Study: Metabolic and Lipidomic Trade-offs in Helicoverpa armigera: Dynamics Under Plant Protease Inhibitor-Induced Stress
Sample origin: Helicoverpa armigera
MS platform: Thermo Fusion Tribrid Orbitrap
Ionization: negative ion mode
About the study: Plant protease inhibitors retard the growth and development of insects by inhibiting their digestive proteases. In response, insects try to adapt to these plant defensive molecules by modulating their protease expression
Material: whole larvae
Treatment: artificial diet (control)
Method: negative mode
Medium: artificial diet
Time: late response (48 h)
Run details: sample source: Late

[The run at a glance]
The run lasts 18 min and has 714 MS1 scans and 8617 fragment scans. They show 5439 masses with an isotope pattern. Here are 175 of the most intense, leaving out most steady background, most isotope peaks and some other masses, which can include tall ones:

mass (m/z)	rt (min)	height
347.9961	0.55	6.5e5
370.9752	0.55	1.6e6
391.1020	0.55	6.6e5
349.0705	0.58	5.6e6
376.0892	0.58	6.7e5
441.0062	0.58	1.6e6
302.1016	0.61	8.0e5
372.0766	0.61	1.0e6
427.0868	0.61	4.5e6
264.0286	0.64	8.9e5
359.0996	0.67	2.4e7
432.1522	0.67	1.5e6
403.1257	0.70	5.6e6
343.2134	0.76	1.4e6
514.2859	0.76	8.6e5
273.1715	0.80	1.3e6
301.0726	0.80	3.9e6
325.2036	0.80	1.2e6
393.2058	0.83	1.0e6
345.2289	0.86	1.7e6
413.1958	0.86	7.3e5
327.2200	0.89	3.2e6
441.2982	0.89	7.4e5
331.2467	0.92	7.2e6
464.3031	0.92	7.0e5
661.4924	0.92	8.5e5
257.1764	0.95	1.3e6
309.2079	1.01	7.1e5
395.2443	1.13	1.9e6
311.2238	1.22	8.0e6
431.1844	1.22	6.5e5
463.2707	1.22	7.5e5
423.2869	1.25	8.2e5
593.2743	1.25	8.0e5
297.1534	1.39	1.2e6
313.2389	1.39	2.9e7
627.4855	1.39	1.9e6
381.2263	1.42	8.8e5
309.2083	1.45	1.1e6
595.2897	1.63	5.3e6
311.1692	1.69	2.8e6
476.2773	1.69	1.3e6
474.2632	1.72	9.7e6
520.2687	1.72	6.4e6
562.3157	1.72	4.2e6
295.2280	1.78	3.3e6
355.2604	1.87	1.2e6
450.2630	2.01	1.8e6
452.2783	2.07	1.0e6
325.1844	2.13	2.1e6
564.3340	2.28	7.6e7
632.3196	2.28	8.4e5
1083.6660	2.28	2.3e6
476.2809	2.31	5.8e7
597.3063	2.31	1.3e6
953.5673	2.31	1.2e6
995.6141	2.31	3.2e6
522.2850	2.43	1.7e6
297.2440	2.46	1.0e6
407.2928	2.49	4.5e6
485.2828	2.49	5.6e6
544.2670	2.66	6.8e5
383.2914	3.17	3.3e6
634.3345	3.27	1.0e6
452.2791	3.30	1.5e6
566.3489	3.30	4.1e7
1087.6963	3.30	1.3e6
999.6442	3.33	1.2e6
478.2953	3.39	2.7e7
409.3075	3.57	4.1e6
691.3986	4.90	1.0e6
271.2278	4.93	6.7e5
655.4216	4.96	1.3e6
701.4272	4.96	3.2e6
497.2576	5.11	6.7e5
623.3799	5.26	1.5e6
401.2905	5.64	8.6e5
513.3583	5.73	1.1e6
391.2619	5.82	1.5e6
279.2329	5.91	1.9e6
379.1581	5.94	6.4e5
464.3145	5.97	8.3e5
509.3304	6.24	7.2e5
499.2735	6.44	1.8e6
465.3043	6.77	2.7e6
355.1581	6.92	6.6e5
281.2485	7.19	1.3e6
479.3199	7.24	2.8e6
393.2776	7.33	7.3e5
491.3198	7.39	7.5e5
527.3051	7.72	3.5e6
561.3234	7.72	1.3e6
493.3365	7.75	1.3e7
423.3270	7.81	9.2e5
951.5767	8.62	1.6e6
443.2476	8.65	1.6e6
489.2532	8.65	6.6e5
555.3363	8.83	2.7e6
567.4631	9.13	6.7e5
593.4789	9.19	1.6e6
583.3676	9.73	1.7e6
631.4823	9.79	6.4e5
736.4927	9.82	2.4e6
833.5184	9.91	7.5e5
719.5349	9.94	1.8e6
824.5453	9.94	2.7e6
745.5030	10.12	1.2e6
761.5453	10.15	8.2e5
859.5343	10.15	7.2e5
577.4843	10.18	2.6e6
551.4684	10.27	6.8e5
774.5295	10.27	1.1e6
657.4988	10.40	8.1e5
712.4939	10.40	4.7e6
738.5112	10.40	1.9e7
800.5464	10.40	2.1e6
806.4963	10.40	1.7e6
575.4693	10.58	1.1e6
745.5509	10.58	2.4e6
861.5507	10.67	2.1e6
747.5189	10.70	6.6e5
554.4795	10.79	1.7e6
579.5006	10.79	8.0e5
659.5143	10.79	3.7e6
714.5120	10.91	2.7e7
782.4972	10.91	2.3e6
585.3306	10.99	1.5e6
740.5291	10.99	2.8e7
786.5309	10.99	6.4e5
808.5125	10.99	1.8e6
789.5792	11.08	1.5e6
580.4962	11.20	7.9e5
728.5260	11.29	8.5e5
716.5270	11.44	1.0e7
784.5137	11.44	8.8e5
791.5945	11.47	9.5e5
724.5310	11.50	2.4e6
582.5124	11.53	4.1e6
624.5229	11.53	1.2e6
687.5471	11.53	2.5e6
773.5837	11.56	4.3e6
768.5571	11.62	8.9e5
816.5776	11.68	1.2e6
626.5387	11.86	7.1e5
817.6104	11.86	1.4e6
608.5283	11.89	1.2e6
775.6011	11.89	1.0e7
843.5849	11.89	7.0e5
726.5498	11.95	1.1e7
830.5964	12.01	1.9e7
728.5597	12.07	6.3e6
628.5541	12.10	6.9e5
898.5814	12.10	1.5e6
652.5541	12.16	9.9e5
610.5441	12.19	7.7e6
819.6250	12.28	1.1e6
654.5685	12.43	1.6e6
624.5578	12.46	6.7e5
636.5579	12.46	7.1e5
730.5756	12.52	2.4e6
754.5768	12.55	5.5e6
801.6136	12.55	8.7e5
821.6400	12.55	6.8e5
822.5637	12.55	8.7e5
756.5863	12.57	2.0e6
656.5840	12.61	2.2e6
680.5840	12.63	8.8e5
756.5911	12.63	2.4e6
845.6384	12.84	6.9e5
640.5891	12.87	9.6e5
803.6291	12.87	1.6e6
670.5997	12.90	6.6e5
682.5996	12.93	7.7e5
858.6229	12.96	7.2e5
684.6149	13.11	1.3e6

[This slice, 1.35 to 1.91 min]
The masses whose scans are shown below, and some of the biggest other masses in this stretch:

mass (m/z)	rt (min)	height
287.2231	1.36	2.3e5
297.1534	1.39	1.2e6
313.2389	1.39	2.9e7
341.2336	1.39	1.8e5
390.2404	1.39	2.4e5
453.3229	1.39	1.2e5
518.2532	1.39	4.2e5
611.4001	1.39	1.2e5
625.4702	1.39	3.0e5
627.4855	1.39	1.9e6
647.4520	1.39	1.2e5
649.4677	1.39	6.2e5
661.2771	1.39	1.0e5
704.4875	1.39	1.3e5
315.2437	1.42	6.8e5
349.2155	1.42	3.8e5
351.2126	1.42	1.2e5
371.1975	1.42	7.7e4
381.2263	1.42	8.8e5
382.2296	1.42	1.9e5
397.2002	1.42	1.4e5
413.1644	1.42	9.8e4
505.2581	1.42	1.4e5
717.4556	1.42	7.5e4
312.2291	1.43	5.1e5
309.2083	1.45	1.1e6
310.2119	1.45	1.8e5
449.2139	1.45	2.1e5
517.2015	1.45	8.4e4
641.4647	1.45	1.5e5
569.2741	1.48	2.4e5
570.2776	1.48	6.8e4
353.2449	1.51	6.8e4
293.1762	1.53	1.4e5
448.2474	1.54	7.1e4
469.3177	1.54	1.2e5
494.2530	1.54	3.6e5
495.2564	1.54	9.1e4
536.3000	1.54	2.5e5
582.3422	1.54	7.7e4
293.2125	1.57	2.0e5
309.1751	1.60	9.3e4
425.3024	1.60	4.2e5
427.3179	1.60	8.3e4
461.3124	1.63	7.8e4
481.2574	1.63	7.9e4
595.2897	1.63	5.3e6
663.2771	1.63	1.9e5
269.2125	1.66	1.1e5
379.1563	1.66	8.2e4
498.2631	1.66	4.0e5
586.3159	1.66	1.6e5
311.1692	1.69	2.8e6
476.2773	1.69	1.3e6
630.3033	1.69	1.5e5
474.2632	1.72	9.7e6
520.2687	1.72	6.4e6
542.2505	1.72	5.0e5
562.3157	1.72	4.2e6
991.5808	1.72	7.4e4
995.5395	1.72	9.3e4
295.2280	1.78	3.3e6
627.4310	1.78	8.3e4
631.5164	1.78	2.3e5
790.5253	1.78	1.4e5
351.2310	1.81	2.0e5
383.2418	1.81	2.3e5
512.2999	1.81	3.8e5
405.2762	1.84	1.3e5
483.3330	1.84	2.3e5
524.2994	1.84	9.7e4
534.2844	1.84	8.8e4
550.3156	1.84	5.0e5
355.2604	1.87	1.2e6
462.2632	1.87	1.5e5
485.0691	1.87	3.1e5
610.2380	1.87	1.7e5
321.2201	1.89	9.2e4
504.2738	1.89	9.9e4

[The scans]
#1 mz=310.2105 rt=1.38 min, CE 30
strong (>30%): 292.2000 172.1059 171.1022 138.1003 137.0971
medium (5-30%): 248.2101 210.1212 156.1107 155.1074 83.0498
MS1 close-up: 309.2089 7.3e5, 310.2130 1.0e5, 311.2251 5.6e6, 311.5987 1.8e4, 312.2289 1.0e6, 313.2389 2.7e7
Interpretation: Ion formula C18H29O4-; adduct and structure open. What was isolated is the M+1 isotope of that ion.

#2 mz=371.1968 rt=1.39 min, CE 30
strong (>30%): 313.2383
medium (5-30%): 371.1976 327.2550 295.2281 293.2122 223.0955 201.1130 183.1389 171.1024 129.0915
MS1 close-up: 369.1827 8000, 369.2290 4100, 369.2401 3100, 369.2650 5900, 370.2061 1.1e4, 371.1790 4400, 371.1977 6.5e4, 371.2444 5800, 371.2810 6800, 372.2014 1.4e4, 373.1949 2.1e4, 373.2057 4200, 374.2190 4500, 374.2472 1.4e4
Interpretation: Ion formula C18H33ClNaO4-; adduct and structure open. This ion alone may not settle the call. Estimated probability 0.96.
Fragment ions:
- 129.0915 C7H13O2-
- 171.1024 C9H15O3-
- 183.1389 C11H19O2- (loss of C7H14ClNaO2)
- 201.1130 C10H17O4- (loss of C8H16ClNa)
- 223.0955 C10H16NaO4- (loss of C8H17Cl)
- 295.2281 C18H31O3-
- 313.2383 C18H33O4- (loss of ClNa)
- 371.1976 precursor

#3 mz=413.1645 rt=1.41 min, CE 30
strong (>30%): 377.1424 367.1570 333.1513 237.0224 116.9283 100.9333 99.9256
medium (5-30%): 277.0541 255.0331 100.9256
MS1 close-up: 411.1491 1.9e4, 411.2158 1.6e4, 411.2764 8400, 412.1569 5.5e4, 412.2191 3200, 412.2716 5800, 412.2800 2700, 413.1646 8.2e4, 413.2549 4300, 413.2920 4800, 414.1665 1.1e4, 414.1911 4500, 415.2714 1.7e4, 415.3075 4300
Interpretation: Neutral losses: 2 H2O to 377.1424, CH2O2 to 367.1570. No formula scored well. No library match.

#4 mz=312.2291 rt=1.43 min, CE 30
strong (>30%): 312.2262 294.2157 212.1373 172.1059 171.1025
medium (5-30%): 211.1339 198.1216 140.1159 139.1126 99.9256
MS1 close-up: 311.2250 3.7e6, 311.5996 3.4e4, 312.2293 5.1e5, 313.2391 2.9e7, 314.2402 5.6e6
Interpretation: Ion formula probably C18H31O4-. What was isolated is the M+1 isotope of that ion.

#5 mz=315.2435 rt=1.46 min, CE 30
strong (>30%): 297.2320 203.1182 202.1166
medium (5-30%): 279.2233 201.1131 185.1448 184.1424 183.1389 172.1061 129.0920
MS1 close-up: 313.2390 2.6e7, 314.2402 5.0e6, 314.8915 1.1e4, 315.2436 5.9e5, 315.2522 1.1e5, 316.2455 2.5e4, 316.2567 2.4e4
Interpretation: Neutral losses: H2O to 297.2320, 2 H2O to 279.2233. No formula scored well. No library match.

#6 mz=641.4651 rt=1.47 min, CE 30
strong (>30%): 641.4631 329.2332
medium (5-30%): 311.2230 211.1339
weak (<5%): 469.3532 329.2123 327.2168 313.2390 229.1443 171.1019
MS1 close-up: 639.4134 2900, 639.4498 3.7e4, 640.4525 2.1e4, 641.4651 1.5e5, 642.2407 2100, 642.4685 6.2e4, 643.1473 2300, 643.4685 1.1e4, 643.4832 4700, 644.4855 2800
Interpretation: Ion formula probably C36H65O9-. Estimated probability 0.54.
Fragment ions:
- 171.1019 C9H15O3-
- 211.1339 C12H19O3-
- 229.1443 C12H21O4-
- 311.2230 C18H31O4-
- 313.2390 C18H33O4-
- 327.2168 C18H31O5-
- 329.2123 C21H29O3-
- 329.2332 C18H33O5-
- 469.3532 C27H49O6- (loss of C9H16O3)
- 641.4631 precursor

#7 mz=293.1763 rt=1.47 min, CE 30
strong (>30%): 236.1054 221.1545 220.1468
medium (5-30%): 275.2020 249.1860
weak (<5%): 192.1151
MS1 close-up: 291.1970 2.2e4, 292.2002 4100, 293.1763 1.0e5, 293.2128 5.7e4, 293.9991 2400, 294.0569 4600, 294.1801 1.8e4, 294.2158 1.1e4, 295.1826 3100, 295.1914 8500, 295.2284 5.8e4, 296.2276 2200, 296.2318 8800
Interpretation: Candidate ion formulas, none certain: C17H25O4-, score 0.89. Assuming C17H25O4-: fragments: 249.1860 C16H25O2-, 221.1545 C14H21O2-. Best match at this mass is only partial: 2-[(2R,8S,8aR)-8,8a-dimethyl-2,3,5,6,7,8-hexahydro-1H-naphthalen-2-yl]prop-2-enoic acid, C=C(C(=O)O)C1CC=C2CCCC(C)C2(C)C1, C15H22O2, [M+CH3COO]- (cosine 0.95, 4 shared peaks).

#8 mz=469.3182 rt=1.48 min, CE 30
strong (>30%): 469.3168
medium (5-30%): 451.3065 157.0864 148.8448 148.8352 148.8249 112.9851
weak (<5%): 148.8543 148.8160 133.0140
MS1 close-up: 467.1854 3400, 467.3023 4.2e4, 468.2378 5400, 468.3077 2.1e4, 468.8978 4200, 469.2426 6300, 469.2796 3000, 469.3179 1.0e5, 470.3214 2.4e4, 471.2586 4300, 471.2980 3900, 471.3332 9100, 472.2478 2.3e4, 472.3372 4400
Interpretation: Ion C26H45O7-, likely [M-H]- of C26H46O7; structure open.

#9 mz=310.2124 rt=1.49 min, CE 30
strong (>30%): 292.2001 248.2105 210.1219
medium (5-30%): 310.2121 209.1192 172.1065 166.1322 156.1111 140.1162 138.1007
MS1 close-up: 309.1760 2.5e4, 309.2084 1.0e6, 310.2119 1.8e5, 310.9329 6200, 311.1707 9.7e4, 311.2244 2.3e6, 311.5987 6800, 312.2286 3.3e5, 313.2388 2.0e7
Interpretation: Ion formula probably C18H29O4-. What was isolated is the M+1 isotope of that ion.

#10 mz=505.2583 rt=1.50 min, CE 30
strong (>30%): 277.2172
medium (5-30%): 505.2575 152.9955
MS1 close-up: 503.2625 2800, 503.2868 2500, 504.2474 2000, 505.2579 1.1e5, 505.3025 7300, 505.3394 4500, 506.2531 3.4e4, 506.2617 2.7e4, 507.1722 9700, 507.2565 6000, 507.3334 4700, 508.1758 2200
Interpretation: lysophosphatidylglycerol; LPG 18:3; C24H43O9P; [M-H]-.
Fragment ions:
- 152.9955 C3H6O5P-
- 277.2172 C18H29O2-
- 505.2575 precursor

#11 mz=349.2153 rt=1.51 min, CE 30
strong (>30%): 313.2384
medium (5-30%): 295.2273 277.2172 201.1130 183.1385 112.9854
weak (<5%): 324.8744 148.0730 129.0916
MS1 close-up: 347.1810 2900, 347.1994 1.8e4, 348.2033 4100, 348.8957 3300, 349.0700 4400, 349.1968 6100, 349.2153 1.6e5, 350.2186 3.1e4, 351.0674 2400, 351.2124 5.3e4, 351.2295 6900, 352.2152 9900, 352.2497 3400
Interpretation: A weak lead: FA 18:1;O2, C18H34O4, [M+Cl]-. Estimated probability 0.65.
Fragment ions:
- 183.1385 C11H19O2- (loss of C7H15ClO2)
- 201.1130 C10H17O4- (loss of C8H17Cl)
- 277.2172 C18H29O2-
- 295.2273 C18H31O3-
- 313.2384 C18H33O4- (loss of HCl)

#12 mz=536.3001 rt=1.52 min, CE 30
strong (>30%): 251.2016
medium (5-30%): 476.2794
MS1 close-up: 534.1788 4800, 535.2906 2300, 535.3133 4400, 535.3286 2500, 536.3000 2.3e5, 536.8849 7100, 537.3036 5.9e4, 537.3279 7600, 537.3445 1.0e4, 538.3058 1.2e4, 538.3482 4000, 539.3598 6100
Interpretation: A weak lead: LPC 16:2, C24H46NO7P, [M+HCOO]-. Estimated probability 0.70.
Fragment ions:
- 251.2016 C16H27O2-
- 476.2794 C23H43NO7P- (loss of C2H4O2)

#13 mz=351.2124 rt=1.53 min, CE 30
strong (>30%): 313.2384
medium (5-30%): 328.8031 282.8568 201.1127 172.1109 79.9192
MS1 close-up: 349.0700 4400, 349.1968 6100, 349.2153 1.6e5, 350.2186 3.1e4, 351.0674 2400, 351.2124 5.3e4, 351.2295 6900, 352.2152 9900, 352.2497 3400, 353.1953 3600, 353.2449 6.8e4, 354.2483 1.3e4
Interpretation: Ion formula probably C18H34ClO4-. What was isolated is the M+2 isotope of that ion. Estimated probability 0.70.

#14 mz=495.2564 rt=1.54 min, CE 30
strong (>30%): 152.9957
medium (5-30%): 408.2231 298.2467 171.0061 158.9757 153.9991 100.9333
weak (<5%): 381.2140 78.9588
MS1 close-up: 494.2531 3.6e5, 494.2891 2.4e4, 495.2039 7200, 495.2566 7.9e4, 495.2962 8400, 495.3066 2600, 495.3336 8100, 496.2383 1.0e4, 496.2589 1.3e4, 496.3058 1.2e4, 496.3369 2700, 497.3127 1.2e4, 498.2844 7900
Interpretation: Ion formula C22H41NO9P-; adduct and structure open. Estimated probability 0.98. Likely class: Glycerophospholipids. What was isolated is the M+1 isotope of that ion.

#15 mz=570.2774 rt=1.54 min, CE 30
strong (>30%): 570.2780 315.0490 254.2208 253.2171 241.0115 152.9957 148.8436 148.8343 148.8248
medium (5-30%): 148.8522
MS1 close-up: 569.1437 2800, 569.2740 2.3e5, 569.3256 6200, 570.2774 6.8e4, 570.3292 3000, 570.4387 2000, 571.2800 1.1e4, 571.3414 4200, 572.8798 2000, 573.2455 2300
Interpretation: Ion formula C25H46O12P-; adduct and structure open. What was isolated is the M+1 isotope of that ion.

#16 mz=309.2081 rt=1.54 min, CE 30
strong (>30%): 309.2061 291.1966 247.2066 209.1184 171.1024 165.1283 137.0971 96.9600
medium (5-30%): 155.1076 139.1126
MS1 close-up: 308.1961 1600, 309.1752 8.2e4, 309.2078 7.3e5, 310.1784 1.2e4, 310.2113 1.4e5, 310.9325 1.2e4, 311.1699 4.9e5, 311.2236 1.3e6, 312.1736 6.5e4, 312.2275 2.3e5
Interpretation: Ion formula C18H29O4-; adduct and structure open. Estimated probability 1.00.
Fragment ions:
- 137.0971 C9H13O- (loss of C9H16O3)
- 139.1126 C9H15O- (loss of C9H14O3)
- 155.1076 C9H15O2- (loss of C9H14O2)
- 165.1283 C11H17O- (loss of C7H12O3)
- 171.1024 C9H15O3- (loss of C9H14O)
- 209.1184 C12H17O3- (loss of C6H12O)
- 247.2066 C17H27O- (loss of CH2O3)
- 291.1966 C18H27O3- (loss of H2O)
- 309.2061 precursor

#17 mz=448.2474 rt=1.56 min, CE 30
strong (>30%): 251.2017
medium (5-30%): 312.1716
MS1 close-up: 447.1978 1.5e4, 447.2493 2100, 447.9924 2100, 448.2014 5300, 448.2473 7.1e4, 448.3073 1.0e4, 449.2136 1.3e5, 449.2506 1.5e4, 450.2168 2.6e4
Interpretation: lysophosphatidylethanolamine; LPE 16:2; C21H40NO7P; [M-H]-.
Fragment ions:
- 251.2017 C16H27O2- (loss of C5H12NO5P)
- 312.1716 C16H27NO3P- (loss of C5H12O4)

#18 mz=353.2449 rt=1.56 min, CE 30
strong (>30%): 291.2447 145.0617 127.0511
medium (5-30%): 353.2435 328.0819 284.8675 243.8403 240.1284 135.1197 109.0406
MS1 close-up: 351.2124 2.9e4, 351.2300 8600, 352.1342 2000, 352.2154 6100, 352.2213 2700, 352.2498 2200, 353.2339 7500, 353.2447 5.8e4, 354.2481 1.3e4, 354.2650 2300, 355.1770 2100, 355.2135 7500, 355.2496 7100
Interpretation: A weak lead: FA 14:1 amide of glutamine, C19H34N2O4, [M-H]-. Estimated probability 0.62.
Fragment ions:
- 109.0406 C5H5N2O-
- 127.0511 C5H7N2O2-
- 145.0617 C5H9N2O3-
- 291.2447 C18H31N2O- (loss of CH2O3)
- 353.2435 precursor

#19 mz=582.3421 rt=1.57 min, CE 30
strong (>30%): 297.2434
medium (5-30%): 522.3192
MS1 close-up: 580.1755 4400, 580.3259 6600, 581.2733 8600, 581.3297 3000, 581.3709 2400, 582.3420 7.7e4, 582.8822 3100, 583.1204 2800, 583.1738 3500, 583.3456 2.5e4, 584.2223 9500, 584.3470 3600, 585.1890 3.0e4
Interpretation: A weak lead: LPC 18:1;O, C26H52NO8P, [M+HCOO]-. Estimated probability 0.67.
Fragment ions:
- 297.2434 C18H33O3-
- 522.3192 C25H49NO8P- (loss of C2H4O2)

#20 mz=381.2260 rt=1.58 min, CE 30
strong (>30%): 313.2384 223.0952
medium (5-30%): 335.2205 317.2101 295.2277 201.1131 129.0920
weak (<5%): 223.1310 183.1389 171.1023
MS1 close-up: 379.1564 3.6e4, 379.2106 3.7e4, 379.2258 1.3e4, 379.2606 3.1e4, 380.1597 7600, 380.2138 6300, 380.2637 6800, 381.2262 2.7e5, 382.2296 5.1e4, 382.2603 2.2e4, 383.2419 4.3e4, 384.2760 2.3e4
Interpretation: Comes out with scan 11, and together they fit one molecule, C18H34O4, as [M+Cl]- there and [M-H+HCOONa]- here. The ion is then C19H34NaO6-.
Fragment ions:
- 129.0920 C7H13O2-
- 171.1023 C9H15O3-
- 183.1389 C11H19O2- (loss of C8H15NaO4)
- 201.1131 C10H17O4- (loss of C9H17NaO2)
- 223.0952 C10H16NaO4- (loss of C9H18O2)
- 223.1310 C11H20NaO3- (loss of C8H14O3)
- 295.2277 C18H31O3- (loss of CH3NaO3)
- 313.2384 C18H33O4- (loss of CHNaO2)
- 317.2101 C18H30NaO3- (loss of CH2O2 + H2O)
- 335.2205 C18H32NaO4- (loss of CH2O2)

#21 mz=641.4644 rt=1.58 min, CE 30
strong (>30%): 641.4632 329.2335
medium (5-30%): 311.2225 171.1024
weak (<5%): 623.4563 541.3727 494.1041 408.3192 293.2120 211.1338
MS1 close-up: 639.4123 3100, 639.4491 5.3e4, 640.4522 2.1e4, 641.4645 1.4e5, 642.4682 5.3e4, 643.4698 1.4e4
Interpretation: Ion formula probably C36H65O9-. Estimated probability 0.54.
Fragment ions:
- 171.1024 C9H15O3-
- 211.1338 C12H19O3-
- 293.2120 C18H29O3-
- 311.2225 C18H31O4-
- 329.2335 C18H33O5-
- 541.3727 C30H53O8- (loss of C6H12O)
- 623.4563 C36H63O8- (loss of H2O)
- 641.4632 precursor

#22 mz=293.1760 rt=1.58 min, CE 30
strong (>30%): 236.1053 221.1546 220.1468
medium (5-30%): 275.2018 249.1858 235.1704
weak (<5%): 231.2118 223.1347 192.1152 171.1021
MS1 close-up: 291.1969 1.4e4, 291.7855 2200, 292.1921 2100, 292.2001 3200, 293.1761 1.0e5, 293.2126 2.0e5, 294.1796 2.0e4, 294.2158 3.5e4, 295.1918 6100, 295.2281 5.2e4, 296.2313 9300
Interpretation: Candidate ion formulas, none certain: C17H25O4-, score 0.91. Assuming C17H25O4-: fragments: 249.1858 C16H25O2-, 235.1704 C15H23O2-, 221.1546 C14H21O2-. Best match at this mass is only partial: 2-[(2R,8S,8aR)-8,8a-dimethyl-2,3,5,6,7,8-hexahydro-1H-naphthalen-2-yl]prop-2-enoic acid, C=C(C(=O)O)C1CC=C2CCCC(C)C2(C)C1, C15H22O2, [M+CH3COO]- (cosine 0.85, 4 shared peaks). The spectrum may be mixed.

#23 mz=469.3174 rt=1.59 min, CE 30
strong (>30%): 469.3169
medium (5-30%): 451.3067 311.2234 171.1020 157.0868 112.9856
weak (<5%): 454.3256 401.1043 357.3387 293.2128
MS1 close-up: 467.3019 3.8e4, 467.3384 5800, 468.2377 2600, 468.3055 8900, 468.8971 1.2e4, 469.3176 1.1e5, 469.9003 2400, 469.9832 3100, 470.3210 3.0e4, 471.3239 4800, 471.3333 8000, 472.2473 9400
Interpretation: Ion formula C26H45O7-; adduct and structure open. Estimated probability 0.97.
Fragment ions:
- 157.0868 C8H13O3-
- 171.1020 C9H15O3-
- 293.2128 C18H29O3- (loss of C8H16O4)
- 311.2234 C18H31O4- (loss of C8H14O3)
- 451.3067 C26H43O6- (loss of H2O)
- 469.3169 precursor

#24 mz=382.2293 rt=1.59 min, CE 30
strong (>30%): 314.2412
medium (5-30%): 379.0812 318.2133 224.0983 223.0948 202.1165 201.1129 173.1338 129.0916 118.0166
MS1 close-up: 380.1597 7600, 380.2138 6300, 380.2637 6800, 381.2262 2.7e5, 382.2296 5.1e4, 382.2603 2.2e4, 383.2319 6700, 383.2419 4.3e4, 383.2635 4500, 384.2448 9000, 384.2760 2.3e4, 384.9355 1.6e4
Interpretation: Neutral losses: CH2O2 + H2O to 318.2133. No formula scored well. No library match.

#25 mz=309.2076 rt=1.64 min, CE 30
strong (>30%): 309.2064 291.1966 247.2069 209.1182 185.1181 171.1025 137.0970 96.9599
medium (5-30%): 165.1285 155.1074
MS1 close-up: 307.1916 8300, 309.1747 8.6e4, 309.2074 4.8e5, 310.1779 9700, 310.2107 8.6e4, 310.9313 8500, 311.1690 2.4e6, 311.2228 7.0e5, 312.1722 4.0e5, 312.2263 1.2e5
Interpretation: Ion formula C18H29O4-; adduct and structure open. Estimated probability 1.00.
Fragment ions:
- 137.0970 C9H13O- (loss of C9H16O3)
- 155.1074 C9H15O2- (loss of C9H14O2)
- 165.1285 C11H17O- (loss of C7H12O3)
- 171.1025 C9H15O3- (loss of C9H14O)
- 185.1181 C10H17O3- (loss of C8H12O)
- 209.1182 C12H17O3- (loss of C6H12O)
- 247.2069 C17H27O- (loss of CH2O3)
- 291.1966 C18H27O3- (loss of H2O)
- 309.2064 precursor

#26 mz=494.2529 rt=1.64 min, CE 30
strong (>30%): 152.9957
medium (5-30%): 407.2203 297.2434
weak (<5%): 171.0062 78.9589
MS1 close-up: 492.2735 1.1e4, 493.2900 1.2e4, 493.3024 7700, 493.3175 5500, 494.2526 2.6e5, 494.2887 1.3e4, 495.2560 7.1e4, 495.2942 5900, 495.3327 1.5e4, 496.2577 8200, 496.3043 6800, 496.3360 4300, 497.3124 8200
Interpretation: Elutes with scan 17, and together they fit one molecule, C21H40NO7P, as [M-H]- there and [M+HCOO]- here. That would make the ion C22H41NO9P-.
Fragment ions:
- 152.9957 C3H6O5P-
- 297.2434 C18H33O3- (loss of C4H8NO6P)
- 407.2203 C19H36O7P- (loss of C3H5NO2)

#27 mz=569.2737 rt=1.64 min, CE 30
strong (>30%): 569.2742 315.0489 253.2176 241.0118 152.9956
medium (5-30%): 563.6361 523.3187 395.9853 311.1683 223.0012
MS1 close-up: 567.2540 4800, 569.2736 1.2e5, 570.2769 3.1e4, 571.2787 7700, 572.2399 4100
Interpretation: lysophosphatidylinositol; LPI 16:1; C25H47O12P; [M-H]-.
Fragment ions:
- 152.9956 C3H6O5P-
- 223.0012 C6H8O7P-
- 241.0118 C6H10O8P-
- 253.2176 C16H29O2-
- 315.0489 C9H16O10P-
- 569.2742 precursor

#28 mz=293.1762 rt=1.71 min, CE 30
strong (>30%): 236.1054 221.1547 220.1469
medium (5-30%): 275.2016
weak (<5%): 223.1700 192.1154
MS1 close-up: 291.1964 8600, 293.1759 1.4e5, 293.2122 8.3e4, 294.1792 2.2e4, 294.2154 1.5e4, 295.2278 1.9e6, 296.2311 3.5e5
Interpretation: Candidate ion formulas, none certain: C17H25O4-, score 0.89. The first would be C15H22O2 as [M+CH3COO]-. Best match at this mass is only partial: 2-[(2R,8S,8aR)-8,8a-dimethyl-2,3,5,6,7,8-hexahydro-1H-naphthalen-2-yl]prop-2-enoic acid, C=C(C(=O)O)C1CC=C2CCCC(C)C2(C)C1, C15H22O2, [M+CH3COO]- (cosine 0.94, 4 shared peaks).

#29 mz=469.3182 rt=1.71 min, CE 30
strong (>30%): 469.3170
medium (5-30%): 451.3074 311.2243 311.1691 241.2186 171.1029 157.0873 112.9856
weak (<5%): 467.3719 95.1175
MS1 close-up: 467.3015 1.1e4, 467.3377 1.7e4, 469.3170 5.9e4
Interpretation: Ion formula probably C26H45O7-. Estimated probability 0.80.
Possible structures for C26H46O7 [M-H]- (probability):
- CCC(O)CCC(C)C1CC(O)C2(O)C1(C)CCC1C3(C)CCC(O)C(O)C3C(O)CC12O, p=11%
- none of these, p=89%
Fragment ions:
- 157.0873 C8H13O3-
- 171.1029 C9H15O3-
- 241.2186 C15H29O2-
- 311.2243 C18H31O4- (loss of C8H14O3)
- 451.3074 C26H43O6- (loss of H2O)
- 469.3170 precursor

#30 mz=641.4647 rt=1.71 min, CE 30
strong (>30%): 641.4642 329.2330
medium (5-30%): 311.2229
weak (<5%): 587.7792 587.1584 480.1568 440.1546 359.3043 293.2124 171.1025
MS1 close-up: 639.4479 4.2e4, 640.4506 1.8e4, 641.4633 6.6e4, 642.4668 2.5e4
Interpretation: Ion formula probably C36H65O9-. A better scan would help confirm this. Estimated probability 0.75.
Fragment ions:
- 171.1025 C9H15O3-
- 293.2124 C18H29O3-
- 311.2229 C18H31O4-
- 329.2330 C18H33O5-
- 641.4642 precursor

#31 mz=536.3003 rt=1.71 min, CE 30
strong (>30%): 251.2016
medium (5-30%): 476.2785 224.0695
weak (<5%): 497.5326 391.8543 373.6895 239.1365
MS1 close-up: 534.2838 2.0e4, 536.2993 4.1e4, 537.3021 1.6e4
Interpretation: Level 3: LPC 16:2 | C24H46NO7P | [M+HCOO]-.
Fragment ions:
- 224.0695 C7H15NO5P-
- 251.2016 C16H27O2-
- 476.2785 C23H43NO7P- (loss of C2H4O2)

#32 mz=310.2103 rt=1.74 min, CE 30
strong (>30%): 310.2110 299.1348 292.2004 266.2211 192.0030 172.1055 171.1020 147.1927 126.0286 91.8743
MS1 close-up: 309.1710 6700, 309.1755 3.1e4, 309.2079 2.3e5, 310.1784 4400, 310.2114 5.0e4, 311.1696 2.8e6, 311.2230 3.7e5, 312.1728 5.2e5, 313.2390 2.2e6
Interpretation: Ion formula probably C18H29O4-. What was isolated is the M+1 isotope of that ion.

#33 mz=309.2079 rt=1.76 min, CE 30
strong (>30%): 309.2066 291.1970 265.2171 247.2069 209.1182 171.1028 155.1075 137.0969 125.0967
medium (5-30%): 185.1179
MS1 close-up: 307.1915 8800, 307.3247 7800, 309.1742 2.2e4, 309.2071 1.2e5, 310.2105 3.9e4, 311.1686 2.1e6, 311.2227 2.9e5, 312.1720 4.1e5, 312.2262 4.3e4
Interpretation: Ion formula C18H29O4-; adduct and structure open. Estimated probability 1.00.
Fragment ions:
- 125.0967 C8H13O- (loss of C10H16O3)
- 137.0969 C9H13O- (loss of C9H16O3)
- 155.1075 C9H15O2- (loss of C9H14O2)
- 171.1028 C9H15O3- (loss of C9H14O)
- 185.1179 C10H17O3- (loss of C8H12O)
- 209.1182 C12H17O3- (loss of C6H12O)
- 247.2069 C17H27O- (loss of CH2O3)
- 265.2171 C17H29O2- (loss of CO2)
- 291.1970 C18H27O3- (loss of H2O)
- 309.2066 precursor

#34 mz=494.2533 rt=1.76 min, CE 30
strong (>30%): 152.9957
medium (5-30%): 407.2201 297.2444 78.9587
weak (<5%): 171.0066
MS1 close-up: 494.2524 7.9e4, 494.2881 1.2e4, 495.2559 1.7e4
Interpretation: Appears at about the same time as scan 17, and together they fit one molecule, C21H40NO7P, as [M-H]- there and [M+HCOO]- here. From this scan alone: [M-H]- of LPS 16:1, C22H42NO9P. Estimated probability 0.90.
Fragment ions:
- 78.9587 O3P-
- 152.9957 C3H6O5P-
- 171.0066 C3H8O6P-
- 297.2444 C18H33O3- (loss of C4H8NO6P)
- 407.2201 C19H36O7P- (loss of C3H5NO2)

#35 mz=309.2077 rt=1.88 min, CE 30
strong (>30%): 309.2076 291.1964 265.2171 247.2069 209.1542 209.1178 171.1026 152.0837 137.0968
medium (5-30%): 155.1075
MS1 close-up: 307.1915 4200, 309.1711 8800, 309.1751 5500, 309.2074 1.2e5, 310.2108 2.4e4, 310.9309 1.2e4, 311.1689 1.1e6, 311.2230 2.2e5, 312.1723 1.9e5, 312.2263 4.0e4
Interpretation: Ion formula C18H29O4-; adduct and structure open. Estimated probability 1.00.
Fragment ions:
- 137.0968 C9H13O- (loss of C9H16O3)
- 152.0837 C9H12O2-•
- 155.1075 C9H15O2- (loss of C9H14O2)
- 171.1026 C9H15O3- (loss of C9H14O)
- 209.1178 C12H17O3- (loss of C6H12O)
- 209.1542 C13H21O2- (loss of C5H8O2)
- 247.2069 C17H27O- (loss of CH2O3)
- 265.2171 C17H29O2- (loss of CO2)
- 291.1964 C18H27O3- (loss of H2O)
- 309.2076 precursor

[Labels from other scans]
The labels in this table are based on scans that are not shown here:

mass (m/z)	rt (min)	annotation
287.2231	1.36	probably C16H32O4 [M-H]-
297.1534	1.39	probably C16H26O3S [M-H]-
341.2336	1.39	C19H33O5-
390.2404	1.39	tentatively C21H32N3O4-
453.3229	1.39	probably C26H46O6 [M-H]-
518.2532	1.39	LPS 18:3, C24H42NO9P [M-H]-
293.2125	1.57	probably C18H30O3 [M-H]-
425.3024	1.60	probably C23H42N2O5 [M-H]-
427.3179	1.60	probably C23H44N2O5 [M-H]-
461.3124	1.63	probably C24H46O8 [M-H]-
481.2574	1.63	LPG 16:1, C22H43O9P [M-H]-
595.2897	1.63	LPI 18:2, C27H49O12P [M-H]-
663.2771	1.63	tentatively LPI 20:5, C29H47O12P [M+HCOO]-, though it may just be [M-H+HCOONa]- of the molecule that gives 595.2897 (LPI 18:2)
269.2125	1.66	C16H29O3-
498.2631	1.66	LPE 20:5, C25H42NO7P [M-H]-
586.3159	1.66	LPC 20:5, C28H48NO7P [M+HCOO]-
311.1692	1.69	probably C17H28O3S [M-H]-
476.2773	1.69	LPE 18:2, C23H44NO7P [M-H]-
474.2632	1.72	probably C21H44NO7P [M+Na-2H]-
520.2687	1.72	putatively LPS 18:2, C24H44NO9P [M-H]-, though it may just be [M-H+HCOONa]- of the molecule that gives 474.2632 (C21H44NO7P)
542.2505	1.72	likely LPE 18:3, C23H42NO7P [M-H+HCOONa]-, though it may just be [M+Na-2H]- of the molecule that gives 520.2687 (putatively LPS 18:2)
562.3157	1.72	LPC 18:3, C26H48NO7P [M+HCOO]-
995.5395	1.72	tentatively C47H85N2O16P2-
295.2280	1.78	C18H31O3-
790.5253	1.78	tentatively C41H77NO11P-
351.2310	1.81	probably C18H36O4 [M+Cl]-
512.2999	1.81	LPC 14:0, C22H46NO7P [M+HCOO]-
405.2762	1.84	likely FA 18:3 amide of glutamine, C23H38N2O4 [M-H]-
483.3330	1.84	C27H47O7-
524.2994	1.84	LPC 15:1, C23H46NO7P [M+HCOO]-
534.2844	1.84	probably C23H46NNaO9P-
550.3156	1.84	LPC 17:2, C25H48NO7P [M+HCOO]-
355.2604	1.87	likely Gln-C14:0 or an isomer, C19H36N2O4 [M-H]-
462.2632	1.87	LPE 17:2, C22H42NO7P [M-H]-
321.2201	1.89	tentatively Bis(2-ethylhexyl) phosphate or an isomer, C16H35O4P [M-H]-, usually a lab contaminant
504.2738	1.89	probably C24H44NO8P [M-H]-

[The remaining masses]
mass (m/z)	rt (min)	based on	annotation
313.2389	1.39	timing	probably [M-H]- of the molecule that gives 349.2155 (tentatively FA 18:1;O2)
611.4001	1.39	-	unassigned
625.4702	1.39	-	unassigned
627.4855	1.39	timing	probably [2M-H]- of the molecule that gives 349.2155 (tentatively FA 18:1;O2)
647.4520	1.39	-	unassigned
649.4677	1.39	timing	probably [2M+Na-2H]- of the molecule that gives 349.2155 (tentatively FA 18:1;O2)
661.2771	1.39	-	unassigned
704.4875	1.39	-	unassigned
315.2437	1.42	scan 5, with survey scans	probably an isotope peak of 313.2389
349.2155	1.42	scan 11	tentatively FA 18:1;O2, C18H34O4 [M+Cl]-
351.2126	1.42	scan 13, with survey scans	probably an isotope peak of 349.2155
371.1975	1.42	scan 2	probably C18H33ClNaO4-
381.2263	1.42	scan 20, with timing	probably [M-H+HCOONa]- of the molecule that gives 349.2155 (tentatively FA 18:1;O2)
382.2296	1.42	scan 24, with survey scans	probably an isotope peak of 381.2263
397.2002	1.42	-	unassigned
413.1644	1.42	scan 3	unassigned
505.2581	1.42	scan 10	LPG 18:3, C24H43O9P [M-H]-
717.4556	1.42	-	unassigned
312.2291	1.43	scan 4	perhaps an isotope peak of C18H31O4-
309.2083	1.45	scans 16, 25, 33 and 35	C18H29O4-
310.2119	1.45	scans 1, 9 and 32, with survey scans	probably an isotope peak of 309.2083
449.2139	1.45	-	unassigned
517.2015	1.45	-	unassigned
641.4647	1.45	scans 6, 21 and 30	tentatively C36H65O9-
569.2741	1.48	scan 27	LPI 16:1, C25H47O12P [M-H]-
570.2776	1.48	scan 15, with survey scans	probably an isotope peak of 569.2741
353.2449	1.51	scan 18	tentatively FA 14:1 amide of glutamine, C19H34N2O4 [M-H]-
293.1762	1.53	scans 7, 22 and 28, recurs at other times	unassigned (perhaps background, or a peak's tail)
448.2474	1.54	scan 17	LPE 16:2, C21H40NO7P [M-H]-
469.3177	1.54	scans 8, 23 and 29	probably C26H46O7 [M-H]-
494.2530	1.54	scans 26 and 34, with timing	LPS 16:1, C22H42NO9P [M-H]-, though it may just be [M+HCOO]- of the molecule that gives 448.2474 (LPE 16:2)
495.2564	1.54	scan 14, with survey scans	probably an isotope peak of 494.2530
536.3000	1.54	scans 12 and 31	LPC 16:2, C24H46NO7P [M+HCOO]-
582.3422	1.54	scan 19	tentatively LPC 18:1;O, C26H52NO8P [M+HCOO]-
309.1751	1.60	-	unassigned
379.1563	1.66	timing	probably [M-H+HCOONa]- of the molecule that gives 311.1692 (C17H28O3S)
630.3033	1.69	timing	probably [M+HCOO+HCOONa]- of the molecule that gives 562.3157 (LPC 18:3)
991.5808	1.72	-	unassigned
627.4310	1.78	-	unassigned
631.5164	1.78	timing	probably [2M-H]- of the molecule that gives 351.2310 (C18H36O4)
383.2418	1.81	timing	probably [M-H+HCOONa]- of the molecule that gives 351.2310 (C18H36O4)
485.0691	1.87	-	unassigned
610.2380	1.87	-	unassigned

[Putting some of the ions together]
- At 1.42 min, 5 masses probably come from one molecule, tentatively FA 18:1;O2 (C18H34O4): 349.2155 [M+Cl]-, 313.2389 [M-H]-, 381.2263 [M-H+HCOONa]-, 627.4855 [2M-H]- and 649.4677 [2M+Na-2H]-.
- At 1.69 min, 2 masses probably come from one molecule, C17H28O3S: 311.1692 [M-H]- and 379.1563 [M-H+HCOONa]-.
- At 1.72 min, 2 masses probably come from one molecule, LPC 18:3 (C26H48NO7P): 562.3157 [M+HCOO]- and 630.3033 [M+HCOO+HCOONa]-.
- At 1.81 min, 3 masses probably come from one molecule, C18H36O4: 351.2310 [M+Cl]-, 383.2418 [M-H+HCOONa]- and 631.5164 [2M-H]-.